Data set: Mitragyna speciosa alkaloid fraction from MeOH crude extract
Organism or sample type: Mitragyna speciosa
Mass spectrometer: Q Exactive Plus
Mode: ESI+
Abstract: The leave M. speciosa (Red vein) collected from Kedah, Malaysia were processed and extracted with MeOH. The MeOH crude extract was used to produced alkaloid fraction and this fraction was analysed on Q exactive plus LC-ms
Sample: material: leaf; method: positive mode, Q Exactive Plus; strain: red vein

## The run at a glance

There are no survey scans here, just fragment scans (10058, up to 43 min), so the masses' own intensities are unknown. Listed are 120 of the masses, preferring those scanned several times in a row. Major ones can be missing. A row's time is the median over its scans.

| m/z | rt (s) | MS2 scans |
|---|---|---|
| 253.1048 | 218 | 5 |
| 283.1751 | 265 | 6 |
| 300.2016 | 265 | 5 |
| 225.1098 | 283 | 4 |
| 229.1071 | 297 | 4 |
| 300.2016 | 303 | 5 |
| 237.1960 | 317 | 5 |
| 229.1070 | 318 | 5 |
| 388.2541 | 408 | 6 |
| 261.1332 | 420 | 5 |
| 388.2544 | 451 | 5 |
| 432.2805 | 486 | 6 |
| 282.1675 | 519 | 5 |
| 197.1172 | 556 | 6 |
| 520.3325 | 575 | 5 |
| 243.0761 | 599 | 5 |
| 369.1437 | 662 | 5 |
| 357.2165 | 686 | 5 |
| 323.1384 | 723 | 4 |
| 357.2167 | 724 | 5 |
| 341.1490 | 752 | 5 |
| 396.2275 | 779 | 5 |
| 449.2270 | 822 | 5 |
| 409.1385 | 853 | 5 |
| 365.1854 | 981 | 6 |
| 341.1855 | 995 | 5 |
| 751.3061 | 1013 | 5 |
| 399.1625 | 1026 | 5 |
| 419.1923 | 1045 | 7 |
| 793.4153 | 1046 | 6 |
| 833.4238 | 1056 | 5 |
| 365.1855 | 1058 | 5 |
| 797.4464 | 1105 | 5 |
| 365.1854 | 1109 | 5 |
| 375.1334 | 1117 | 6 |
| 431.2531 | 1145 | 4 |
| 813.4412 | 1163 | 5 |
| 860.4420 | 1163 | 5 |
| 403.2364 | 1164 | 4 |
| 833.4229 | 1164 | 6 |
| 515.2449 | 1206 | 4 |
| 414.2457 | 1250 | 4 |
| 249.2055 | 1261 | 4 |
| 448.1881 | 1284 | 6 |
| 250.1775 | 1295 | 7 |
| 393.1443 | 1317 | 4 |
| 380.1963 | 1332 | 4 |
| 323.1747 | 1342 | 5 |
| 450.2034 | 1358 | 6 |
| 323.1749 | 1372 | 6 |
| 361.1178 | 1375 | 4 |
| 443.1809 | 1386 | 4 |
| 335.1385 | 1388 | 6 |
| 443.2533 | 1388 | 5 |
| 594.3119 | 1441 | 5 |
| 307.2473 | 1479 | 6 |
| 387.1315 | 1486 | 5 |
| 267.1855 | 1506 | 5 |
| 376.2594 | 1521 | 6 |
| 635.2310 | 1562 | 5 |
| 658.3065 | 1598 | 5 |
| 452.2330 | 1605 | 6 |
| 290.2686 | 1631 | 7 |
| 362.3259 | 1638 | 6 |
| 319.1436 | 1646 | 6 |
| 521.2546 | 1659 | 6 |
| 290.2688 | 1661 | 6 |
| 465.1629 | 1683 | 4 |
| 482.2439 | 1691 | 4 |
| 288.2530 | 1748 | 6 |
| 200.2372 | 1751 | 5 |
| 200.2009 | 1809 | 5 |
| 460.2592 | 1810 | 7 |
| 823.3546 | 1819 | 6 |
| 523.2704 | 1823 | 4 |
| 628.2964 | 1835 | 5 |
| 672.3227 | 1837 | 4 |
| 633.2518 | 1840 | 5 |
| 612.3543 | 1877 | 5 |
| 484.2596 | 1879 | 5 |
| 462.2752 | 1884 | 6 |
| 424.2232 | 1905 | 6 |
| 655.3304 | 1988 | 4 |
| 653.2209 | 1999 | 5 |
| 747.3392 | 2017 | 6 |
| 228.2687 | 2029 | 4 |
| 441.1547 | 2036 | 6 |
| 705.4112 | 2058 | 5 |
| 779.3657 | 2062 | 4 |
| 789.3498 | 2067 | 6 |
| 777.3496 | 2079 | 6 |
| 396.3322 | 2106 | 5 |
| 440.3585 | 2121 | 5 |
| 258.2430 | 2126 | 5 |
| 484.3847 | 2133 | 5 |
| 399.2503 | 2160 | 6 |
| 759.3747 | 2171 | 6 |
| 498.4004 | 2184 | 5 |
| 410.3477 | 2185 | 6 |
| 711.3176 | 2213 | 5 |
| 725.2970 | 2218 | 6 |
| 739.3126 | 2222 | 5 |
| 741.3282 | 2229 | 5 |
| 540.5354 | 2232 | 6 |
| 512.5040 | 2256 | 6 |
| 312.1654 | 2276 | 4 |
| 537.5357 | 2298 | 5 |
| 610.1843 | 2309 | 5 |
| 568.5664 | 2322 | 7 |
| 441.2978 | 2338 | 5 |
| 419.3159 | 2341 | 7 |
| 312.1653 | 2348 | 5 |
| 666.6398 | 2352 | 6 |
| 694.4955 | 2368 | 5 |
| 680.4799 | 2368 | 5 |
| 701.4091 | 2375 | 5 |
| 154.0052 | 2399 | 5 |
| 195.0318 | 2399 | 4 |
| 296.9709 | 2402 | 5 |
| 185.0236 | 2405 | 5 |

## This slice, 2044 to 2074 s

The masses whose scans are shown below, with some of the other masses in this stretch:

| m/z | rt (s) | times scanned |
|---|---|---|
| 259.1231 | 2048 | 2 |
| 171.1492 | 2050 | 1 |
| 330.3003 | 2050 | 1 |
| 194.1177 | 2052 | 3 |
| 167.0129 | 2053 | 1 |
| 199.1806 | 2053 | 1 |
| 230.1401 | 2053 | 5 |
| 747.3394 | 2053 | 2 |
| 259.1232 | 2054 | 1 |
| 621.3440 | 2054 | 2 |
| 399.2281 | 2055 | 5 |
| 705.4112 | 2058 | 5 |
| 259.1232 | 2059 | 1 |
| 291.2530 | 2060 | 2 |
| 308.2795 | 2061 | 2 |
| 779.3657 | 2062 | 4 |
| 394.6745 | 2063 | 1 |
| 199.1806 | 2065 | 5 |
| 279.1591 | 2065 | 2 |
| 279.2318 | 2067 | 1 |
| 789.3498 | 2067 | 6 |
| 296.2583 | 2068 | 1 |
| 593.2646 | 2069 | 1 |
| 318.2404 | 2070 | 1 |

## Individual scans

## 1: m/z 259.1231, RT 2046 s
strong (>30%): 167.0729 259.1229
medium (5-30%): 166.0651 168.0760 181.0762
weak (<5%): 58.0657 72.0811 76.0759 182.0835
Likely formula C18H14N2 ([M+H]+, ion C18H15N2+). Class: Indoles and derivatives.
Ranked candidates for C18H14N2 [M+H]+:
N-phenylcarbazol-9-amine, c1ccc(Nn2c3ccccc3c3ccccc32)cc1, p=39%
not listed, p=61%
Fragment ions:
259.1229 C18H15N2+ precursor
181.0762 C12H9N2+ loss of C6H6
167.0729 C12H9N+•
166.0651 C12H8N+ loss of C6H7N

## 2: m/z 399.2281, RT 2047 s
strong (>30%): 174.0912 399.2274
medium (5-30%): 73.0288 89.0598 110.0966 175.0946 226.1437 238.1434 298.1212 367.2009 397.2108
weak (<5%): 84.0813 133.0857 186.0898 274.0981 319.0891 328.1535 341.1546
C23H30N2O4, [M+H]+: Mitragynine or an isomer (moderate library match). C(=O)(OC)C(=COC)C1CC2c3[nH]c4cccc(OC)c4c3CCN2CC1CC. Class: Corynanthean-type alkaloids.
Fragment ions:
399.2274 C23H31N2O4+ precursor
367.2009 C22H27N2O3+ loss of CH4O
328.1535 C19H22NO4+ loss of C4H9N
238.1434 C13H20NO3+
226.1437 C12H20NO3+
174.0912 C11H12NO+
110.0966 C7H12N+

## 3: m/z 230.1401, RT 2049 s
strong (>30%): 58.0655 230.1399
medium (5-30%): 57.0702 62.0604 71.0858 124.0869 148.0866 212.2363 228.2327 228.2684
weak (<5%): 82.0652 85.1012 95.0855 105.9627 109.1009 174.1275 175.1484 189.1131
Best ion formula, uncertain: C12H16N5+.
Ranked candidates for C12H15N5 [M+H]+:
Cc1cc(C)nc(Nc2nc(C)cc(C)n2)n1, p=12%
Cc1cc(Nc2cc(C)nc(C)n2)nc(C)n1, p=12%
Cc1cc(Nc2nc(C)cc(C)n2)nc(C)n1 (in silico), p=4%
not listed, p=72%
Fragment ions:
230.1399 C12H16N5+ precursor
148.0866 C8H10N3+ loss of C4H6N2
124.0869 C6H10N3+
109.1009 C8H13+
95.0855 C7H11+
82.0652 C5H8N+
71.0858 C5H11+
58.0655 C3H8N+
57.0702 C4H9+

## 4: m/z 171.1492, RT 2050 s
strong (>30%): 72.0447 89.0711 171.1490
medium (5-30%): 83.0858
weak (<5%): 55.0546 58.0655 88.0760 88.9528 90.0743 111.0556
Likely formula C9H18N2O ([M+H]+, ion C9H19N2O+).
Ranked candidates for C9H18N2O [M+H]+:
3-Cyclohexyl-1,1-dimethylurea, CN(C)C(=O)NC1CCCCC1, p=14%
not listed, p=86%
Fragment ions:
171.1490 C9H19N2O+ precursor
89.0711 C3H9N2O+ loss of C6H10
88.0760 C4H10NO+ loss of C5H9N
83.0858 C6H11+ loss of C3H8N2O
72.0447 C3H6NO+ loss of C6H13N
55.0546 C4H7+

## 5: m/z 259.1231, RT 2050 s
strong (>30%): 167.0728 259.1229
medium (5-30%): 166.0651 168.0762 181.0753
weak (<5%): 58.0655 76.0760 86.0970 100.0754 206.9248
Likely formula C18H14N2 ([M+H]+, ion C18H15N2+). Class: Indoles and derivatives.
Ranked candidates for C18H14N2 [M+H]+:
N-phenylcarbazol-9-amine, c1ccc(Nn2c3ccccc3c3ccccc32)cc1, p=39%
not listed, p=61%
Fragment ions:
259.1229 C18H15N2+ precursor
181.0753 C12H9N2+ loss of C6H6
167.0728 C12H9N+•
166.0651 C12H8N+ loss of C6H7N

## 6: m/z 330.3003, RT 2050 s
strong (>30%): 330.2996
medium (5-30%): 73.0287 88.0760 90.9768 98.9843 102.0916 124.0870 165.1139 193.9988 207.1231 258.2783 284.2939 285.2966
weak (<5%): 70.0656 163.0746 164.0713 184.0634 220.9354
Best ion formula, uncertain: C19H40NO3+.

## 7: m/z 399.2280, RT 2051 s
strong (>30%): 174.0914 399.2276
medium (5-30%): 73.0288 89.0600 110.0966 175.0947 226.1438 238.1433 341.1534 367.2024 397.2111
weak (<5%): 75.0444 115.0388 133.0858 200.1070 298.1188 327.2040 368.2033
Level 3: C23H30N2O4 | [M+H]+ | Mitragynine or isomer | CCC1CN2CCc3c([nH]c4cccc(OC)c34)C2CC1C(=COC)C(=O)OC. Compound class: Corynanthean-type alkaloids.
Fragment ions:
399.2276 C23H31N2O4+ precursor
367.2024 C22H27N2O3+ loss of CH4O
238.1433 C13H20NO3+
226.1438 C12H20NO3+
200.1070 C13H14NO+
174.0914 C11H12NO+
110.0966 C7H12N+

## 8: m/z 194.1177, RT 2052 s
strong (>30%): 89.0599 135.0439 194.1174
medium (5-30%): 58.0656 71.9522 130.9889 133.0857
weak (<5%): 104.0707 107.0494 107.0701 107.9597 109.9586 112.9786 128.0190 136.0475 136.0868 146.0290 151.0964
The ion is C11H16NO2+.
Ranked candidates for C11H16NO2 [M]+:
(4-carboxyphenyl)methyl-trimethylazanium, C[N+](C)(C)Cc1ccc(C(=O)O)cc1, p=23%
not listed, p=77%
Fragment ions:
194.1174 C11H16NO2+ precursor
135.0439 C8H7O2+ loss of C3H9N
107.0494 C7H7O+ loss of C4H9NO
104.0707 C4H10NO2+ loss of C7H6
58.0656 C3H8N+

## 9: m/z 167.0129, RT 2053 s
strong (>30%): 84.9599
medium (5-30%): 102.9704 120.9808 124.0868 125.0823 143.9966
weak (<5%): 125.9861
Reads as inorganic or metal-containing ion.

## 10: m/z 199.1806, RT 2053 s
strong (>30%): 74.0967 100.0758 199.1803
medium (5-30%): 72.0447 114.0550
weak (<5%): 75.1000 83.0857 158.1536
Likely formula C11H22N2O ([M+H]+, ion C11H23N2O+).
Ranked candidates for C11H22N2O [M+H]+:
3-cyclohexyl-1,1-diethylurea, CCN(CC)C(=O)NC1CCCCC1, p=20%
not listed, p=80%
Fragment ions:
199.1803 C11H23N2O+ precursor
100.0758 C5H10NO+ loss of C6H13N
83.0857 C6H11+
74.0967 C4H12N+
72.0447 C3H6NO+

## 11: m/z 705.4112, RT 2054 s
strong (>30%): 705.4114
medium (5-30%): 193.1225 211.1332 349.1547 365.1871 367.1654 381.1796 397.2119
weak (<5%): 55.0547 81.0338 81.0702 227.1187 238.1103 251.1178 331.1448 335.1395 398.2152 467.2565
Fragments with one fitting formula: 81.0702 C6H9+, 81.0338 C5H5O+, 55.0547 C4H7+.

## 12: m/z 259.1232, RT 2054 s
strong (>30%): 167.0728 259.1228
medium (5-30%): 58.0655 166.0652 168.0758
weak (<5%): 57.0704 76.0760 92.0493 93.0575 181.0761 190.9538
Likely formula C18H14N2 ([M+H]+, ion C18H15N2+). Class: Indoles and derivatives.
Ranked candidates for C18H14N2 [M+H]+:
N-phenylcarbazol-9-amine, c1ccc(Nn2c3ccccc3c3ccccc32)cc1, p=39%
not listed, p=61%
Fragment ions:
259.1228 C18H15N2+ precursor
181.0761 C12H9N2+ loss of C6H6
167.0728 C12H9N+•
166.0652 C12H8N+ loss of C6H7N
92.0493 C6H6N+

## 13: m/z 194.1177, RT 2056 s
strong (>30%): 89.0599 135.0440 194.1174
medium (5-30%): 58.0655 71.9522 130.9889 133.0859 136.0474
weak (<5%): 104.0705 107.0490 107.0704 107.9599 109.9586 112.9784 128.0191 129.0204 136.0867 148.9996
The ion is C11H16NO2+.
Ranked candidates for C11H16NO2 [M]+:
(4-carboxyphenyl)methyl-trimethylazanium, C[N+](C)(C)Cc1ccc(C(=O)O)cc1, p=23%
not listed, p=77%
Fragment ions:
194.1174 C11H16NO2+ precursor
135.0440 C8H7O2+ loss of C3H9N
107.0490 C7H7O+ loss of C4H9NO
104.0705 C4H10NO2+ loss of C7H6
58.0655 C3H8N+

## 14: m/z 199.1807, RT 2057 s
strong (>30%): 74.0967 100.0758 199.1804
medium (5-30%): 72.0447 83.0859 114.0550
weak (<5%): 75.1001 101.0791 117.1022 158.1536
Likely formula C11H22N2O ([M+H]+, ion C11H23N2O+). Class: Organic carbonic acids and derivatives.
Ranked candidates for C11H22N2O [M+H]+:
3-cyclohexyl-1,1-diethylurea, CCN(CC)C(=O)NC1CCCCC1, p=20%
not listed, p=80%
Fragment ions:
199.1804 C11H23N2O+ precursor
100.0758 C5H10NO+ loss of C6H13N
83.0859 C6H11+
74.0967 C4H12N+
72.0447 C3H6NO+

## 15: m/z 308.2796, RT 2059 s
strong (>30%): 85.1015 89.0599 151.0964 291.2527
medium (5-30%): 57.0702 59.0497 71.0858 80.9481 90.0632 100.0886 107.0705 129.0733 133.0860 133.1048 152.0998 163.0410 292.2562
Likely formula C16H34O4 ([M+NH4]+, ion C16H38NO4+). Class: Organooxygen compounds.
Ranked candidates for C16H34O4 [M+NH4]+:
2-[2-(2-decoxyethoxy)ethoxy]ethanol, CCCCCCCCCCOCCOCCOCCO, p=49%
2-[2-[2-(8-methylnonoxy)ethoxy]ethoxy]ethanol, CC(C)CCCCCCCOCCOCCOCCO, p=14%
2-[2-[2-(3-methylnonoxy)ethoxy]ethoxy]ethanol, CCCCCCC(C)CCOCCOCCOCCO, p=6%
2-[2-[2-(7-methylnonoxy)ethoxy]ethoxy]ethanol, CCC(C)CCCCCCOCCOCCOCCO, p=4%
not listed, p=27%
Fragment ions:
291.2527 C16H35O4+ loss of NH3
151.0964 C6H15O4+
107.0705 C4H11O3+
85.1015 C6H13+
71.0858 C5H11+
59.0497 C3H7O+
57.0702 C4H9+

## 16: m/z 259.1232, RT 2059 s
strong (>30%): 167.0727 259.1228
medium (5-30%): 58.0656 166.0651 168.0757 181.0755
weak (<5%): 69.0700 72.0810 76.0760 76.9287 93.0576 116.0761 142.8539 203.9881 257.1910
Likely formula C18H14N2 ([M+H]+, ion C18H15N2+). Class: Indoles and derivatives.
Ranked candidates for C18H14N2 [M+H]+:
N-phenylcarbazol-9-amine, c1ccc(Nn2c3ccccc3c3ccccc32)cc1, p=39%
not listed, p=61%
Fragment ions:
259.1228 C18H15N2+ precursor
181.0755 C12H9N2+ loss of C6H6
167.0727 C12H9N+•
166.0651 C12H8N+ loss of C6H7N

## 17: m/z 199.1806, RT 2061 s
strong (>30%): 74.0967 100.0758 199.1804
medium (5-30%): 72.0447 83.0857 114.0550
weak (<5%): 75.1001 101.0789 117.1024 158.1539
Likely formula C11H22N2O ([M+H]+, ion C11H23N2O+). Class: Organic carbonic acids and derivatives.
Ranked candidates for C11H22N2O [M+H]+:
3-cyclohexyl-1,1-diethylurea, CCN(CC)C(=O)NC1CCCCC1, p=20%
not listed, p=80%
Fragment ions:
199.1804 C11H23N2O+ precursor
158.1539 C9H20NO+ loss of C2H3N
100.0758 C5H10NO+ loss of C6H13N
83.0857 C6H11+
74.0967 C4H12N+
72.0447 C3H6NO+

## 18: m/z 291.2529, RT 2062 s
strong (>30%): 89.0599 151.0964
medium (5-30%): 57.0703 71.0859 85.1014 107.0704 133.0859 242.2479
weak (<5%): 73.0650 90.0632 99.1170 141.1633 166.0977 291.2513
Comes out with scan 15, and together they fit one molecule, C16H34O4, as [M+NH4]+ there and [M+H]+ here. [M+H]+ of C16H34O4; a weak lead is 2-[2-(2-decoxyethoxy)ethoxy]ethanol, CCCCCCCCCCOCCOCCOCCO or something close to it.
Fragment ions:
291.2513 C16H35O4+ precursor
151.0964 C6H15O4+
107.0704 C4H11O3+
85.1014 C6H13+
71.0859 C5H11+
57.0703 C4H9+

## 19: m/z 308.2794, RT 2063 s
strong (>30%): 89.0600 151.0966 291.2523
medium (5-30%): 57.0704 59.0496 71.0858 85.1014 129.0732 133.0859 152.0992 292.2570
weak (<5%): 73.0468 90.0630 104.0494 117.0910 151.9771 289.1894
Comes out with scan 18, and the two masses fit one molecule, C16H34O4, as [M+H]+ there and [M+NH4]+ here. That would make the ion C16H38NO4+.
Ranked candidates for C16H34O4 [M+NH4]+:
2-[2-(2-decoxyethoxy)ethoxy]ethanol, CCCCCCCCCCOCCOCCOCCO, p=49%
2-[2-[2-(8-methylnonoxy)ethoxy]ethoxy]ethanol, CC(C)CCCCCCCOCCOCCOCCO, p=14%
2-[2-[2-(3-methylnonoxy)ethoxy]ethoxy]ethanol, CCCCCCC(C)CCOCCOCCOCCO, p=6%
2-[2-[2-(7-methylnonoxy)ethoxy]ethoxy]ethanol, CCC(C)CCCCCCOCCOCCOCCO, p=4%
not listed, p=27%
Fragment ions:
291.2523 C16H35O4+ loss of NH3
151.0966 C6H15O4+
117.0910 C6H13O2+
85.1014 C6H13+
71.0858 C5H11+
59.0496 C3H7O+
57.0704 C4H9+

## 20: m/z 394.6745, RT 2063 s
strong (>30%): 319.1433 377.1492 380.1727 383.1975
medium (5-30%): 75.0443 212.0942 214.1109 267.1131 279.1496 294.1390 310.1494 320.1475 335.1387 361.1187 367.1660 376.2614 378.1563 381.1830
Fragments with one fitting formula: 75.0443 C3H7O2+.

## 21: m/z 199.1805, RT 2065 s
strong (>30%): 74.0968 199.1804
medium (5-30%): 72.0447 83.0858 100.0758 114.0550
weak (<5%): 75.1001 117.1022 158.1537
Likely formula C11H22N2O ([M+H]+, ion C11H23N2O+). Class: Organic carbonic acids and derivatives.
Ranked candidates for C11H22N2O [M+H]+:
3-cyclohexyl-1,1-diethylurea, CCN(CC)C(=O)NC1CCCCC1, p=20%
not listed, p=80%
Fragment ions:
199.1804 C11H23N2O+ precursor
158.1537 C9H20NO+ loss of C2H3N
100.0758 C5H10NO+ loss of C6H13N
83.0858 C6H11+
74.0968 C4H12N+
72.0447 C3H6NO+

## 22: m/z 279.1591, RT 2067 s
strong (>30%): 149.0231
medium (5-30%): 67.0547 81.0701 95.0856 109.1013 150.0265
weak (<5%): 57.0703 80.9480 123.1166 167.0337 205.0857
Likely formula C16H22O4 ([M+H]+, ion C16H23O4+). Class: Benzene and substituted derivatives.
Fragment ions:
149.0231 C8H5O3+
109.1013 C8H13+
95.0856 C7H11+
81.0701 C6H9+
67.0547 C5H7+
57.0703 C4H9+

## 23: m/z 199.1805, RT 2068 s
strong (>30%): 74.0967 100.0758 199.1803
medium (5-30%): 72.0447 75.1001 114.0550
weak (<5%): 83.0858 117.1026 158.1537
Likely formula C11H22N2O ([M+H]+, ion C11H23N2O+).
Ranked candidates for C11H22N2O [M+H]+:
3-cyclohexyl-1,1-diethylurea, CCN(CC)C(=O)NC1CCCCC1, p=20%
not listed, p=80%
Fragment ions:
199.1803 C11H23N2O+ precursor
158.1537 C9H20NO+ loss of C2H3N
100.0758 C5H10NO+ loss of C6H13N
83.0858 C6H11+
74.0967 C4H12N+
72.0447 C3H6NO+

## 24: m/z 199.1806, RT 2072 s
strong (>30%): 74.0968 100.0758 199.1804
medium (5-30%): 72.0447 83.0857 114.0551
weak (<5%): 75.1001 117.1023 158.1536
Likely formula C11H22N2O ([M+H]+, ion C11H23N2O+). Class: Organic carbonic acids and derivatives.
Ranked candidates for C11H22N2O [M+H]+:
3-cyclohexyl-1,1-diethylurea, CCN(CC)C(=O)NC1CCCCC1, p=20%
not listed, p=80%
Fragment ions:
199.1804 C11H23N2O+ precursor
100.0758 C5H10NO+ loss of C6H13N
83.0857 C6H11+
74.0968 C4H12N+
72.0447 C3H6NO+

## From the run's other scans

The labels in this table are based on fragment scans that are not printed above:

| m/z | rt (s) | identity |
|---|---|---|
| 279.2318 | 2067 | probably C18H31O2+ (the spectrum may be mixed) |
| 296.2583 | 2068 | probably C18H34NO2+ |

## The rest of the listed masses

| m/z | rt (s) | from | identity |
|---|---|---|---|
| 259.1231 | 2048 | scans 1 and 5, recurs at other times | probably C18H14N2 [M+H]+ (perhaps background, or a peak's tail) |
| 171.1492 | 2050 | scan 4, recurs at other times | probably C9H18N2O [M+H]+ (perhaps background, or a peak's tail) |
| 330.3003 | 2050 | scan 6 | tentatively C19H40NO3+ |
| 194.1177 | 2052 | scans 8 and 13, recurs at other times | C11H16NO2+ (perhaps background, or a peak's tail) |
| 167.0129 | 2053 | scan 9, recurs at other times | probably an inorganic or metal-containing ion (perhaps background, or a peak's tail) |
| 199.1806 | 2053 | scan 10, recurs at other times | probably C11H22N2O [M+H]+ (perhaps background, or a peak's tail) |
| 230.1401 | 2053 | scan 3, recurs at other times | tentatively C12H16N5+ (perhaps background, or a peak's tail) |
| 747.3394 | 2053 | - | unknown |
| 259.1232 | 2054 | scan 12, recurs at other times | probably C18H14N2 [M+H]+ (perhaps background, or a peak's tail) |
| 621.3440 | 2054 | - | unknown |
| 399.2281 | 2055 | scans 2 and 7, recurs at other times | tentatively Mitragynine or an isomer, C23H30N2O4 [M+H]+ (perhaps background, or a peak's tail) |
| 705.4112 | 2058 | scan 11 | unknown |
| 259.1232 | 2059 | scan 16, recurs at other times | probably C18H14N2 [M+H]+ (perhaps background, or a peak's tail) |
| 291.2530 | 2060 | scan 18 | tentatively 2-[2-(2-decoxyethoxy)ethoxy]ethanol or an isomer, C16H34O4 [M+H]+, usually a lab contaminant |
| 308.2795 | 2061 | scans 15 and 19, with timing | probably [M+NH4]+ of the molecule that gives 291.2530 (tentatively 2-[2-(2-decoxyethoxy)ethoxy]ethanol or an isomer), usually a lab contaminant |
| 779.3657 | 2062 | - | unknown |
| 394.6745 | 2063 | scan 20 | unknown |
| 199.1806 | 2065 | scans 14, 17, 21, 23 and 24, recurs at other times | probably C11H22N2O [M+H]+ (perhaps background, or a peak's tail) |
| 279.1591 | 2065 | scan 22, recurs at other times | probably C16H22O4 [M+H]+ (perhaps background, or a peak's tail) |
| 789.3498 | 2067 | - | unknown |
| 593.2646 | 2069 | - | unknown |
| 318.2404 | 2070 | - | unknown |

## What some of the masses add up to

- At 2060 s, 2 masses probably come from one molecule, tentatively 2-[2-(2-decoxyethoxy)ethoxy]ethanol or an isomer (C16H34O4), usually a lab contaminant: 291.2530 [M+H]+ and 308.2795 [M+NH4]+.